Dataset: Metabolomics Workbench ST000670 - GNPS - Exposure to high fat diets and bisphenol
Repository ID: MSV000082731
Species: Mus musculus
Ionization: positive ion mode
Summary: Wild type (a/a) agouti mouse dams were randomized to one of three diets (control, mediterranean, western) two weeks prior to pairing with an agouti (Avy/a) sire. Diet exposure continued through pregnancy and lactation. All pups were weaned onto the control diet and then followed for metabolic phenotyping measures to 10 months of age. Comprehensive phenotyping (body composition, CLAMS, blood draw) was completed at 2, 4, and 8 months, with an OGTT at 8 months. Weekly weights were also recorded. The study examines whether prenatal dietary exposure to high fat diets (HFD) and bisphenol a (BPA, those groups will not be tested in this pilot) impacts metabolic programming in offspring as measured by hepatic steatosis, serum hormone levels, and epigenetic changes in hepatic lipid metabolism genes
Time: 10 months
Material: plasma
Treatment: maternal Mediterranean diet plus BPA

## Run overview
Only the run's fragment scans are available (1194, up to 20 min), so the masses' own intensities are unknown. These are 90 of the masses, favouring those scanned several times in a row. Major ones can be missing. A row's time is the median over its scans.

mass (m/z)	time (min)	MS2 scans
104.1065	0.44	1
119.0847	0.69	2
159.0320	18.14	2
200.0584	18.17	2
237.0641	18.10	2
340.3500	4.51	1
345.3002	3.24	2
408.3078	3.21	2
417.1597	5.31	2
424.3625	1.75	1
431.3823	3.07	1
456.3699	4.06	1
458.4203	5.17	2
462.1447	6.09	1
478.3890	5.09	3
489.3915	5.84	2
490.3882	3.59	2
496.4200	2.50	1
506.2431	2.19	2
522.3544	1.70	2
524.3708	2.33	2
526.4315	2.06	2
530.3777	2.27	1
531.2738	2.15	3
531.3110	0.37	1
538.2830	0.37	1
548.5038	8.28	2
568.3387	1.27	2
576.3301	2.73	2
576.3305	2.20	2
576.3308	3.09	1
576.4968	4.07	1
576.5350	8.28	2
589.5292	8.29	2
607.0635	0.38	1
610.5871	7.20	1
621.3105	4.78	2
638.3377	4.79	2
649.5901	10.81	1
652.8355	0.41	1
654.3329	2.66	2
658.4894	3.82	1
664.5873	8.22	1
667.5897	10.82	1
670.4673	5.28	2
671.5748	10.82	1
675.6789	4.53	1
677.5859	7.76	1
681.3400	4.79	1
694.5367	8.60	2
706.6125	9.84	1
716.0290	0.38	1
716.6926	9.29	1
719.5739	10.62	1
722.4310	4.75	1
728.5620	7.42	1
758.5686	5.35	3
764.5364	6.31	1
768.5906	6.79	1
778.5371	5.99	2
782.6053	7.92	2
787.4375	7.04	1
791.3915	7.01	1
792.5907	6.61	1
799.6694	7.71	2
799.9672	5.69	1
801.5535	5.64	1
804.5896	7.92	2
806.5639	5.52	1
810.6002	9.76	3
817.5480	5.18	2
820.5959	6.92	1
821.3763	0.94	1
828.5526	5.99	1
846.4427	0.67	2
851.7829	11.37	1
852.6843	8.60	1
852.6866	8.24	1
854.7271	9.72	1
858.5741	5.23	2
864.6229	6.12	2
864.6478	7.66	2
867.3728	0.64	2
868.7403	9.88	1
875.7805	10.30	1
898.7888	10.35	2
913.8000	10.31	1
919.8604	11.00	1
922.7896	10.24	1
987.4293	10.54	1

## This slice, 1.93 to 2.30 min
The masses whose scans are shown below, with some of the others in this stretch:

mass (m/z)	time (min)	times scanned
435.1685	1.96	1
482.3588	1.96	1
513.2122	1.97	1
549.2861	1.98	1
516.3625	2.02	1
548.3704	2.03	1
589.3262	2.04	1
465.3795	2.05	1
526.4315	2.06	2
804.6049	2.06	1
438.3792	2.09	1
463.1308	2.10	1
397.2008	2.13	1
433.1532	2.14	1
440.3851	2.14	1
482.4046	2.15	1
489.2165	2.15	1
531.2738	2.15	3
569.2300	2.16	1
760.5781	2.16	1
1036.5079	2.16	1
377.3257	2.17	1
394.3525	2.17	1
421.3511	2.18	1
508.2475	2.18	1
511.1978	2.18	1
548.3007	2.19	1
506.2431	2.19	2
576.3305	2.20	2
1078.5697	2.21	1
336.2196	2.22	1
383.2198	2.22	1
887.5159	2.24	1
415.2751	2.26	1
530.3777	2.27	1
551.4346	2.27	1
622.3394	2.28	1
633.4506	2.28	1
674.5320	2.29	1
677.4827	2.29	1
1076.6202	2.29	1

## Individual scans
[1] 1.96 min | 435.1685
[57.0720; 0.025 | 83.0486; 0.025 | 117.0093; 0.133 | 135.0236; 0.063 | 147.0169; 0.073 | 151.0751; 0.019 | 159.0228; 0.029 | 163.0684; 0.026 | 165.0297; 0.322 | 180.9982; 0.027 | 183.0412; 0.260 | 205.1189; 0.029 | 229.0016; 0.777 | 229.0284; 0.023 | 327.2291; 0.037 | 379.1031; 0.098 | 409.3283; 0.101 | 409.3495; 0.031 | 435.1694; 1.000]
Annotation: C19H33O7P2+; most likely C19H32O7P2 as [M+H]+. No structure assigned. Estimated probability 0.93. Likely class: Benzene and substituted derivatives.
Structure candidates for C19H32O7P2 [M+H]+, most likely first: 0.20 CC(C)(C)c1ccc(OP2OCC(CO)(COP(O)O)CO2)c(C(C)(C)C)c1 (in silico); 0.80 other
Peaks: m/z 165.0297 C5H10O4P+; m/z 229.0016 C5H11O6P2+; m/z 435.1694 C19H33O7P2+ (precursor)

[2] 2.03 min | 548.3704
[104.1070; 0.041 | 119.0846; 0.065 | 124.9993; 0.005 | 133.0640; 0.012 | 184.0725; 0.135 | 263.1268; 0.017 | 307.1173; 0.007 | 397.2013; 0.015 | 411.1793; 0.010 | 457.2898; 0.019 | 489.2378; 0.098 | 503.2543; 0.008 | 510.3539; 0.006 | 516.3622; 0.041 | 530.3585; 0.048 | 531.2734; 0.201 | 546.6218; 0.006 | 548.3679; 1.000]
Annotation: Fragments are those of a lysophosphatidylcholine. Mass fits LPC 20:2, C28H54NO7P, as [M+H]+.
Peaks: m/z 104.1070 C5H14NO+; m/z 119.0846 C9H11+; m/z 133.0640 C9H9O+; m/z 184.0725 C5H15NO4P+; m/z 263.1268 C15H19O4+; m/z 530.3585 C28H53NO6P+ (H2O lost); m/z 548.3679 C28H55NO7P+ (precursor)

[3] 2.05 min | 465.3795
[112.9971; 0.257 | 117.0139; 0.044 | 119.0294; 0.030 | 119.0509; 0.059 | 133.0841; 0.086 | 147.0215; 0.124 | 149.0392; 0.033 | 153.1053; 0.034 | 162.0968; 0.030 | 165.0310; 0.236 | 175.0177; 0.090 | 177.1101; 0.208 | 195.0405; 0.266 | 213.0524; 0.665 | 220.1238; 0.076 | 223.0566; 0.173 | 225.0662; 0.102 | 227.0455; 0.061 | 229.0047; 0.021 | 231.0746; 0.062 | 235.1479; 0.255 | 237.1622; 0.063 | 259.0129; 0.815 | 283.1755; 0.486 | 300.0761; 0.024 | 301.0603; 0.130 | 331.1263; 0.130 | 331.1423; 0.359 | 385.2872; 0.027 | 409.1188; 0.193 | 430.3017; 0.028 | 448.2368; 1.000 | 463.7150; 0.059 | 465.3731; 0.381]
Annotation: Ion formula probably C25H53O7+. Another ion of the same compound would help confirm this. Much of the strong signal is not assigned to this ion.

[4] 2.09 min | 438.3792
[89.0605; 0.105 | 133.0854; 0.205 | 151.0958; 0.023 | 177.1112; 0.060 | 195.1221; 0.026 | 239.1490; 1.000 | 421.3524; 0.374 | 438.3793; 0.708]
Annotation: C23H52NO6+; most likely C23H48O6 as [M+NH4]+. No structure assigned. Estimated probability 0.98. Likely class: Organooxygen compounds.
Structure candidates for C23H48O6 [M+NH4]+, most likely first: 0.20 2-[2-[2-[2-(2-tridecoxyethoxy)ethoxy]ethoxy]ethoxy]ethanol, CCCCCCCCCCCCCOCCOCCOCCOCCOCCO; 0.08 CCCCCCCCCCCC(C)OCCOCCOCCOCCOCCO (in silico); 0.03 CC(C)CC(C)CCCC(C)CCOCCOCCOCCOCCOCCO; 0.69 other
Peaks: m/z 239.1490 C10H23O6+; m/z 421.3524 C23H49O6+ (NH3 lost); m/z 438.3793 C23H52NO6+ (precursor)

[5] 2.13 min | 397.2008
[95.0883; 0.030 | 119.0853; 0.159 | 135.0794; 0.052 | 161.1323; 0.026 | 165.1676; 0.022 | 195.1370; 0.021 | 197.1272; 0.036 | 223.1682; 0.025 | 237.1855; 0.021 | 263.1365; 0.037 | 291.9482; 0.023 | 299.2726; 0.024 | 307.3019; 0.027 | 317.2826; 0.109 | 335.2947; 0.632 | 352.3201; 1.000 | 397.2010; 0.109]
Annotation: Ion formula probably C24H29O5+. This spectrum alone may not be enough to confirm it. Much of the strong signal is not assigned to this ion.

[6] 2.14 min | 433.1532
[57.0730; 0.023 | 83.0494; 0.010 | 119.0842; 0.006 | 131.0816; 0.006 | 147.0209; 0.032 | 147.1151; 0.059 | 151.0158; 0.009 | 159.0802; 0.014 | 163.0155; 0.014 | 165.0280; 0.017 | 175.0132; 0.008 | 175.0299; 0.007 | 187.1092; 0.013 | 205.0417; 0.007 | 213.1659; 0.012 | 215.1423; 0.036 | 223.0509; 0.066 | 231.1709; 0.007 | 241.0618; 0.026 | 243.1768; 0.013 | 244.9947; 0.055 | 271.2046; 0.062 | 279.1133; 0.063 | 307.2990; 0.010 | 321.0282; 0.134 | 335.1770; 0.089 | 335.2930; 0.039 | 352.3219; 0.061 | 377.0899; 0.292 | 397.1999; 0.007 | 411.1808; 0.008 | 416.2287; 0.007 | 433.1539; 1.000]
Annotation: Losses from the precursor: C4H8 to 377.0899, H3PO4 to 335.1770.

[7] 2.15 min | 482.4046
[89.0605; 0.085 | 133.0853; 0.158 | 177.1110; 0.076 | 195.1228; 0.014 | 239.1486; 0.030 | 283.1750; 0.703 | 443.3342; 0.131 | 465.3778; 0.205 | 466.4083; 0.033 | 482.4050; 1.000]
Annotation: C25H56NO7+; most likely C25H52O7 as [M+NH4]+. No structure assigned. Estimated probability 0.94. Likely class: Organooxygen compounds.
Structure candidates for C25H52O7 [M+NH4]+, most likely first: 0.22 CCCCCCCCCCCCCOCCOCCOCCOCCOCCOCCO; 0.10 CCCCCCCCCCCC(C)OCCOCCOCCOCCOCCOCCO (in silico); 0.68 other
Peaks: m/z 239.1486 C10H23O6+; m/z 283.1750 C12H27O7+; m/z 465.3778 C25H53O7+ (NH3 lost); m/z 482.4050 C25H56NO7+ (precursor)

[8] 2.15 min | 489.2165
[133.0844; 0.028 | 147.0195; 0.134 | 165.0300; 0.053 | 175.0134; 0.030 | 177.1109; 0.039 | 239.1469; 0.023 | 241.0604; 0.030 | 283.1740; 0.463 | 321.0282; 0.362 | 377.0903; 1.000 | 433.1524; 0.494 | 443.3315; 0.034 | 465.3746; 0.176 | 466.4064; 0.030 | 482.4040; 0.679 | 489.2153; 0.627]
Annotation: Ion formula probably C23H39O7P2+. Another ion of the same compound would help confirm this. Estimated probability 0.76.
Peaks: m/z 147.0195 C5H8O3P+; m/z 165.0300 C5H10O4P+; m/z 321.0282 C11H15O7P2+; m/z 377.0903 C15H23O7P2+; m/z 433.1524 C19H31O7P2+ (C4H8 lost); m/z 489.2153 C23H39O7P2+ (precursor)

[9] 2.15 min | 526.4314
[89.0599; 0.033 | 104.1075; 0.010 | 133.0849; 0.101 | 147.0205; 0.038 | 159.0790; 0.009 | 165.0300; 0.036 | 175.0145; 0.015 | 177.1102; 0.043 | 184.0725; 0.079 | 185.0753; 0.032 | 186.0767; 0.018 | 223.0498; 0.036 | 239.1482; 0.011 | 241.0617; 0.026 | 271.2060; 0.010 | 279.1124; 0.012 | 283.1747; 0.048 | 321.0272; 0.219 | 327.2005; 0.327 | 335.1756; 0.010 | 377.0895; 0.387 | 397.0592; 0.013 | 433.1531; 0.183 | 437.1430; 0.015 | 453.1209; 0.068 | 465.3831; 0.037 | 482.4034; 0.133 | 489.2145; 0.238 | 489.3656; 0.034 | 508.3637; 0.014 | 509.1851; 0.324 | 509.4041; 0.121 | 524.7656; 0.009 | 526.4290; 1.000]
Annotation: C27H60NO8+; most likely C27H56O8 as [M+NH4]+. No structure assigned.

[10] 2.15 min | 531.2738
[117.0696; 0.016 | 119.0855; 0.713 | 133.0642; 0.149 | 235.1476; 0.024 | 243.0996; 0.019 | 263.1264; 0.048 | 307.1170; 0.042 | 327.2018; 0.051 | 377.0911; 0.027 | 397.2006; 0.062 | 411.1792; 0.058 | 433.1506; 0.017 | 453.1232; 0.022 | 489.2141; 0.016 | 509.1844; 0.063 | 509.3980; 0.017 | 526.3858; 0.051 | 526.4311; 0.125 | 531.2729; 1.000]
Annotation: Ion formula probably C33H39O6+. Another ion of the same compound would help confirm this. Estimated probability 0.84.
Peaks: m/z 119.0855 C9H11+; m/z 133.0642 C9H9O+; m/z 263.1264 C15H19O4+; m/z 307.1170 C16H19O6+; m/z 397.2006 C24H29O5+; m/z 411.1792 C24H27O6+; m/z 531.2729 C33H39O6+ (precursor)

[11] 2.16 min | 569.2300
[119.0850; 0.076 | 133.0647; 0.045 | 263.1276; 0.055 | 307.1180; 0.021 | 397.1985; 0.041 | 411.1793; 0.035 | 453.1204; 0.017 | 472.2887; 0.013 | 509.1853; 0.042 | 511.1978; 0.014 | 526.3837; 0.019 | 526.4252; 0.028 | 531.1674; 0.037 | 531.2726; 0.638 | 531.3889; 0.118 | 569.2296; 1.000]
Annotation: Ion formula probably C33H38KO6+. Another ion of the same compound would help confirm this.

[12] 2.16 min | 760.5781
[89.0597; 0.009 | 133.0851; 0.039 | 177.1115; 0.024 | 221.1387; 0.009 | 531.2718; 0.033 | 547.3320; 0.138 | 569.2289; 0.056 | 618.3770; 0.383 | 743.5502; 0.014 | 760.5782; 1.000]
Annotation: Ion formula probably C38H82NO13+.

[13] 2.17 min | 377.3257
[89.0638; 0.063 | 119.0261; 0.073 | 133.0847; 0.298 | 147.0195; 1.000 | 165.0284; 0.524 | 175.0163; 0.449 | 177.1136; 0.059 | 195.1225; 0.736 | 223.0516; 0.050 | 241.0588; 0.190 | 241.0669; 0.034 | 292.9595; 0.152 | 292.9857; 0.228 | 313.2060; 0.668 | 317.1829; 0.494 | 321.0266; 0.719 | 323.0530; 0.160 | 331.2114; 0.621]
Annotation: C21H45O5+; most likely C21H44O5 as [M+H]+. No structure assigned.

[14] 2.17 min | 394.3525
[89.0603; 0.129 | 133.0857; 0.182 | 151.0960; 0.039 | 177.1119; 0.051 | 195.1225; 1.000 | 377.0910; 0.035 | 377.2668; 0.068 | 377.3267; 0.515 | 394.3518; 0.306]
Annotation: Comes out with scan 13, and the two masses fit one molecule, C21H44O5, as [M+H]+ there and [M+NH4]+ here. That would make the ion C21H48NO5+.
Structure candidates for C21H44O5 [M+NH4]+, most likely first: 0.26 2-[2-[2-(2-tridecoxyethoxy)ethoxy]ethoxy]ethanol, CCCCCCCCCCCCCOCCOCCOCCOCCO; 0.03 2-[2-[2-[2-(11-methyldodecoxy)ethoxy]ethoxy]ethoxy]ethanol, CC(C)CCCCCCCCCCOCCOCCOCCOCCO; 0.71 other
Peaks: m/z 195.1225 C8H19O5+; m/z 377.3267 C21H45O5+ (NH3 lost); m/z 394.3518 C21H48NO5+ (precursor)

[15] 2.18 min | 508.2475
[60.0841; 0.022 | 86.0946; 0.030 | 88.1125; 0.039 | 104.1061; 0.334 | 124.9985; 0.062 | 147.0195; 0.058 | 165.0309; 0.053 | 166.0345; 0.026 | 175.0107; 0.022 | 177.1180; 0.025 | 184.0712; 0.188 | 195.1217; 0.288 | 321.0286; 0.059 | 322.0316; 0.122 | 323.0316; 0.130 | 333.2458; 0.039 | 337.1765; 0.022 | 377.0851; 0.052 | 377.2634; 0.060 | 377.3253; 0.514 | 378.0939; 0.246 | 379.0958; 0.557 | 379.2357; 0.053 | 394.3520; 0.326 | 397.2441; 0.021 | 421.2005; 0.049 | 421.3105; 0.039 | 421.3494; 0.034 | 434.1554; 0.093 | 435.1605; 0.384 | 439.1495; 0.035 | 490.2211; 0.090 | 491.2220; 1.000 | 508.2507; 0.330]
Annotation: Losses from the precursor: NH3 to 491.2220. Low-mass fragments fit 104.1061 C5H14NO+.

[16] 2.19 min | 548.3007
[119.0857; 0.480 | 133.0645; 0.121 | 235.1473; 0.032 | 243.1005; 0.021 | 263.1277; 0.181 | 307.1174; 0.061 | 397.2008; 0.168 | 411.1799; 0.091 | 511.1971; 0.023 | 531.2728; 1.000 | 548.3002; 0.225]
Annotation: C33H42NO6+; most likely C33H38O6 as [M+NH4]+. No structure assigned. Estimated probability 0.90.
Peaks: m/z 119.0857 C9H11+; m/z 133.0645 C9H9O+; m/z 263.1277 C15H19O4+; m/z 307.1174 C16H19O6+; m/z 397.2008 C24H29O5+; m/z 411.1799 C24H27O6+; m/z 531.2728 C33H39O6+ (NH3 lost); m/z 548.3002 C33H42NO6+ (precursor)

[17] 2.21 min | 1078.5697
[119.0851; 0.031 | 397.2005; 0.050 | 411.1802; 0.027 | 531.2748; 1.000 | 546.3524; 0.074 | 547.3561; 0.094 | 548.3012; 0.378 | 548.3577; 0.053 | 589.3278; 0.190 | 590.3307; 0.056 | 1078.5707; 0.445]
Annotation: Comes out with scan 16, and the two masses fit one molecule, C33H38O6, as [M+NH4]+ there and [2M+NH4]+ here. The ion is then C66H80NO12+.

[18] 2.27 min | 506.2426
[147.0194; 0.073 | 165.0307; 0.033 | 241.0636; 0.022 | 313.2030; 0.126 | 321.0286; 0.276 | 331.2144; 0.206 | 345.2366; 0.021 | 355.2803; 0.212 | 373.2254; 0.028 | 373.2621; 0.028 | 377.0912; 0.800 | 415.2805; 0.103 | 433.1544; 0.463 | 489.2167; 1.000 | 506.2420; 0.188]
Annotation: C23H42NO7P2+; most likely C23H38O7P2 as [M+NH4]+. No structure assigned. Estimated probability 0.79.
Structure candidates for C23H38O7P2 [M+NH4]+, most likely first: 0.18 CC(C)(C)c1cc(C(C)(C)C)c(OP2OCC3(CO2)COP(=O)(O)OC3)c(C(C)(C)C)c1 (in silico); 0.82 other
Peaks: m/z 147.0194 C5H8O3P+; m/z 321.0286 C11H15O7P2+; m/z 331.2144 C14H37O4P2+; m/z 377.0912 C15H23O7P2+; m/z 433.1544 C19H31O7P2+ (C4H11N lost); m/z 489.2167 C23H39O7P2+ (NH3 lost); m/z 506.2420 C23H42NO7P2+ (precursor)

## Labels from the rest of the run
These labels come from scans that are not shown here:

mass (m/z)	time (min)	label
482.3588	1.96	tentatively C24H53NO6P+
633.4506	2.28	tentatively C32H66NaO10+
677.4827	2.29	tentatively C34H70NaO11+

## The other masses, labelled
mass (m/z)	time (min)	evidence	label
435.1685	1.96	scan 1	probably C19H32O7P2 [M+H]+
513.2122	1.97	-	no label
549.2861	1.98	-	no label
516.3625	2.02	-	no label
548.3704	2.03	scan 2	LPC 20:2, C28H54NO7P [M+H]+
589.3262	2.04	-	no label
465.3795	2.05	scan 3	tentatively C25H53O7+ (the spectrum may be mixed)
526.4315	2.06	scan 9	probably C27H56O8 [M+NH4]+, in a PEG-type series, so probably a contaminant
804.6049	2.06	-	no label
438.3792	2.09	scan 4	probably C23H48O6 [M+NH4]+, in a PEG-type series, so probably a contaminant
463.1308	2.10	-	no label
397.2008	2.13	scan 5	tentatively C24H29O5+ (the spectrum may be mixed)
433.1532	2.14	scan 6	no label
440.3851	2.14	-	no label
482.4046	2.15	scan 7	probably C25H52O7 [M+NH4]+, in a PEG-type series, so probably a contaminant
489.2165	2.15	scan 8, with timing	probably [M+H]+ of the molecule that gives 506.2431 (C23H38O7P2)
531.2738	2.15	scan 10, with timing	probably [M+H]+ of the molecule that gives 548.3007 (C33H38O6)
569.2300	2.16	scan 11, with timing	probably [M+K]+ of the molecule that gives 548.3007 (C33H38O6)
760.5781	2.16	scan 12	tentatively C38H82NO13+
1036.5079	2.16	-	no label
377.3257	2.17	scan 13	probably C21H44O5 [M+H]+
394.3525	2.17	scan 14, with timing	probably [M+NH4]+ of the molecule that gives 377.3257 (C21H44O5)
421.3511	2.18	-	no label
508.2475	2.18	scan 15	no label
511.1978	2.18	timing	probably [M+Na]+ of the molecule that gives 506.2431 (C23H38O7P2)
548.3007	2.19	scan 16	probably C33H38O6 [M+NH4]+
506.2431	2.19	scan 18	probably C23H38O7P2 [M+NH4]+
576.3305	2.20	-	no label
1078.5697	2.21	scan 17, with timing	probably [2M+NH4]+ of the molecule that gives 548.3007 (C33H38O6)
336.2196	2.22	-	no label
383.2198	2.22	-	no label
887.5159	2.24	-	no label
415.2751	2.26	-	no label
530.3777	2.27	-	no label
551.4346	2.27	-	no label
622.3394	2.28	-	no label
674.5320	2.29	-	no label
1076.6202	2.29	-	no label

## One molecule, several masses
- At 2.17 min, 2 masses probably come from one molecule, C21H44O5: 377.3257 [M+H]+ and 394.3525 [M+NH4]+.
- At 2.19 min, 4 masses probably come from one molecule, C33H38O6: 548.3007 [M+NH4]+, 531.2738 [M+H]+, 569.2300 [M+K]+ and 1078.5697 [2M+NH4]+.
- At 2.19 min, 3 masses probably come from one molecule, C23H38O7P2: 506.2431 [M+NH4]+, 489.2165 [M+H]+ and 511.1978 [M+Na]+.